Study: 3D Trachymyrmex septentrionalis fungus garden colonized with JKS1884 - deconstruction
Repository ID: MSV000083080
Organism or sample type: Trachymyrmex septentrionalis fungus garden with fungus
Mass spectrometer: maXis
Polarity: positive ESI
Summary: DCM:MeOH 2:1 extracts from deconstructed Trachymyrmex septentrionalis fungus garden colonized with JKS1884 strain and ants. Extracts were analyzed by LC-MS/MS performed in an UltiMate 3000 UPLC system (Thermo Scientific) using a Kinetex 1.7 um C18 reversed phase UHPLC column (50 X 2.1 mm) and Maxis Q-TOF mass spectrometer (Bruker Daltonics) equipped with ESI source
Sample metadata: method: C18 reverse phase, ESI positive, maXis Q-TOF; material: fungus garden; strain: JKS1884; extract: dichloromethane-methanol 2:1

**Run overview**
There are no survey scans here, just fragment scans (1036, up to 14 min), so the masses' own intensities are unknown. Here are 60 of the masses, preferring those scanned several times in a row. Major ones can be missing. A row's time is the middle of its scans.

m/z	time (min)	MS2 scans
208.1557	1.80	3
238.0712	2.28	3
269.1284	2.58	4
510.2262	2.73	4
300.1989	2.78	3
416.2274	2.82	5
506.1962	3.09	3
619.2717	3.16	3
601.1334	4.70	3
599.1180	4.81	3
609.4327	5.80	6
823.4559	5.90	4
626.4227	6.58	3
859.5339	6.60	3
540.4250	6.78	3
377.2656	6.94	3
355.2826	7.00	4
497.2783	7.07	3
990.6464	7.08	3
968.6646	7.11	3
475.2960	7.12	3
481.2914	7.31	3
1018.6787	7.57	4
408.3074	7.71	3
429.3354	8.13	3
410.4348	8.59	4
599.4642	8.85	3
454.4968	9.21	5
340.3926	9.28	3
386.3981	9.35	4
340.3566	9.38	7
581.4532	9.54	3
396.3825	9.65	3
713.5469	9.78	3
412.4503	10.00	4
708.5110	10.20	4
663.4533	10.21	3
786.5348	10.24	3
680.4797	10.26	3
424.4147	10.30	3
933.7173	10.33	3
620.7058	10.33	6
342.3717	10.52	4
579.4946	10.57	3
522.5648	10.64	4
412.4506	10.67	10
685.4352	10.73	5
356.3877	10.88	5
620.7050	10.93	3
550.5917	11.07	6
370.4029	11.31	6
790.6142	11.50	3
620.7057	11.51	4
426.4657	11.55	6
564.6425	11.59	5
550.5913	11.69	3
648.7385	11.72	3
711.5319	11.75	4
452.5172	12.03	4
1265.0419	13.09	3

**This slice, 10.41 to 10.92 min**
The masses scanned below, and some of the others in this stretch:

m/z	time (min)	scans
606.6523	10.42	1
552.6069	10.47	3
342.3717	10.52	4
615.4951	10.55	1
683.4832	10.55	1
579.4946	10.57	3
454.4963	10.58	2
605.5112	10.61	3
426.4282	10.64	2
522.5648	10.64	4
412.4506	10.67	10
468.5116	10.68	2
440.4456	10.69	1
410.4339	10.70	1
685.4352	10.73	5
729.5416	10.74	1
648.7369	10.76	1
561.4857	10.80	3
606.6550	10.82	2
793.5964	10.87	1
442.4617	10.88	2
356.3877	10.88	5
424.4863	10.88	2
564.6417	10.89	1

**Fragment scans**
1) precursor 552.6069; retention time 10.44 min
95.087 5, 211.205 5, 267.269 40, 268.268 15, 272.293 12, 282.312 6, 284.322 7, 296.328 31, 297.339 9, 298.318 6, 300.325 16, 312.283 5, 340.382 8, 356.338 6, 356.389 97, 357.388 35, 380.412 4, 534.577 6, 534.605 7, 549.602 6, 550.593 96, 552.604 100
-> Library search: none. Ranked ion formulas (unconfirmed): C37H78NO+ 0.58. Top candidate: [M+H]+ of C37H77NO. Assuming C37H78NO+: assigned ions: 356.389 C23H50NO+, 300.325 C19H42NO+, 267.269 C18H35O+.

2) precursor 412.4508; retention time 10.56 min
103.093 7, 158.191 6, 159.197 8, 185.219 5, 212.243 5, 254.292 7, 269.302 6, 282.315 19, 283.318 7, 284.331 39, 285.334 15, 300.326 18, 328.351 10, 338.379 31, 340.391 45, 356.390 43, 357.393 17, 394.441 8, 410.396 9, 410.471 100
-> The ion is C27H58NO+. This scan alone may not settle the call.

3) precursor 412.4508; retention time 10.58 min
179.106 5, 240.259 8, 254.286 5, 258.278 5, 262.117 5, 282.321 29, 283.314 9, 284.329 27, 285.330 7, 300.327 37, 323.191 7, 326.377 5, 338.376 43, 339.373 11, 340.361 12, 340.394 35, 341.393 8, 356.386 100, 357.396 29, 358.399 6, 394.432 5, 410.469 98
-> Best ion formula, uncertain: C27H58NO+. This scan alone may not settle the call.

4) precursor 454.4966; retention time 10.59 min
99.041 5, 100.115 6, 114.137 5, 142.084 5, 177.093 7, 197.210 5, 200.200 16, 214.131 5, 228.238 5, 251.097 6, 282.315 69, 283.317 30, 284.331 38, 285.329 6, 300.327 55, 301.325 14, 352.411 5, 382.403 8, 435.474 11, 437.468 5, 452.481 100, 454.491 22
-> Best ion formula, uncertain: C30H64NO+. This scan alone may not settle the call.

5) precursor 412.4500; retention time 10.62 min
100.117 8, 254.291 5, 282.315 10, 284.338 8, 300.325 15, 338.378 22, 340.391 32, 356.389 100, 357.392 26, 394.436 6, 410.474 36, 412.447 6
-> The ion is C27H58NO+. This scan alone may not settle the call.
Peak assignments:
  412.447 C27H58NO+ precursor
  356.389 C23H50NO+ (loss of C4H8)
  338.378 C23H48N+ (loss of C4H10O)
  282.315 C19H40N+ (loss of C8H18O)

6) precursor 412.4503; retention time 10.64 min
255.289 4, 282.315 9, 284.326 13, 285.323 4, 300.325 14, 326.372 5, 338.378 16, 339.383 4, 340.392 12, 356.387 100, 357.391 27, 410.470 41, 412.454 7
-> The ion is C27H58NO+. This scan alone may not settle the call.
Peak assignments:
  412.454 C27H58NO+ precursor
  356.387 C23H50NO+ (loss of C4H8)
  338.378 C23H48N+ (loss of C4H10O)
  300.325 C19H42NO+ (loss of C8H16)
  282.315 C19H40N+ (loss of C8H18O)

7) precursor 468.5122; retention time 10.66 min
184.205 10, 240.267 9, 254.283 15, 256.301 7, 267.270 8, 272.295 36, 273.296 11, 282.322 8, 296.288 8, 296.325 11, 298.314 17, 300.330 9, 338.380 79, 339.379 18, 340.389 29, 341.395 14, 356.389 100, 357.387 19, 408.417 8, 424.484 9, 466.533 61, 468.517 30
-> Best ion formula, uncertain: C31H66NO+.
Peak assignments:
  468.517 C31H66NO+ precursor
  356.389 C23H50NO+ (loss of C8H16)
  338.380 C23H48N+ (loss of C8H18O)
  272.295 C17H38NO+ (loss of C14H28)
  256.301 C17H38N+
  254.283 C17H36N+

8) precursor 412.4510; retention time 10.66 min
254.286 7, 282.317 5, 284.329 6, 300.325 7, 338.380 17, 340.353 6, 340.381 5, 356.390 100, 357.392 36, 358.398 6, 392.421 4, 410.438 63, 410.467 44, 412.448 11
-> The ion is C27H58NO+. This scan alone may not settle the call.

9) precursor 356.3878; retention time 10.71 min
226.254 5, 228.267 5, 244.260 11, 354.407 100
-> Best ion formula, uncertain: C23H50NO+. Possibly formed in the source. Much of the strong signal is not assigned to this ion.

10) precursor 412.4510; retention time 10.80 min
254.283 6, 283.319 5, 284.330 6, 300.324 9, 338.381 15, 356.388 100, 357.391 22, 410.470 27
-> The ion is C27H58NO+. This scan alone may not settle the call.
Peak assignments:
  356.388 C23H50NO+ (loss of C4H8)

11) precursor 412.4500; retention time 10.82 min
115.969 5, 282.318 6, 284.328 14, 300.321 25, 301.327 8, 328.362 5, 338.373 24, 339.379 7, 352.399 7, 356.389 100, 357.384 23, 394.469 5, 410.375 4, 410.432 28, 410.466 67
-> Best ion formula, uncertain: C27H58NO+. This scan alone may not settle the call. Much of the strong signal is not assigned to this ion.

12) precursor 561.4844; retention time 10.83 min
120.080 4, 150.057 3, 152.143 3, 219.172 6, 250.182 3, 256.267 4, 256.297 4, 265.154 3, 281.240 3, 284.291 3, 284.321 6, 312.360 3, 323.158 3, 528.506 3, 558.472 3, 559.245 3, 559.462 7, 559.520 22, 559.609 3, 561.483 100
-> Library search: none. No formula scored well. Low-mass fragments fit 152.143 C10H18N+, 120.080 C8H10N+. Commonly read as 120.080 (phenylalanine immonium), though other structures fit.

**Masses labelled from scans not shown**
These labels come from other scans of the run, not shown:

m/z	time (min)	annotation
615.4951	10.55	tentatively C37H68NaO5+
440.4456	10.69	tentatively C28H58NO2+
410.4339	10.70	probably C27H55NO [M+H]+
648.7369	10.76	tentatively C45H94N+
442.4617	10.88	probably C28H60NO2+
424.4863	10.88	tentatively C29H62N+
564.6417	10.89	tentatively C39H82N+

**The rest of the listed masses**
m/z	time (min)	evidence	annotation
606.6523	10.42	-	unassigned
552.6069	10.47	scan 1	unassigned
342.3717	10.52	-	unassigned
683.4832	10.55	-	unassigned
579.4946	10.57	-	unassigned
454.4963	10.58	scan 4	tentatively C30H64NO+
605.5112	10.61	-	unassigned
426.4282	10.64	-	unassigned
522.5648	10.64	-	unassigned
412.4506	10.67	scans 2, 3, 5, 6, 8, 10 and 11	probably C27H58NO+
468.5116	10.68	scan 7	tentatively C31H66NO+
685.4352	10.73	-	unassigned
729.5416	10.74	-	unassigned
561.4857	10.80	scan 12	unassigned
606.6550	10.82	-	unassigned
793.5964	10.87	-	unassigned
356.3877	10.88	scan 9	tentatively C23H50NO+ (the spectrum may be mixed)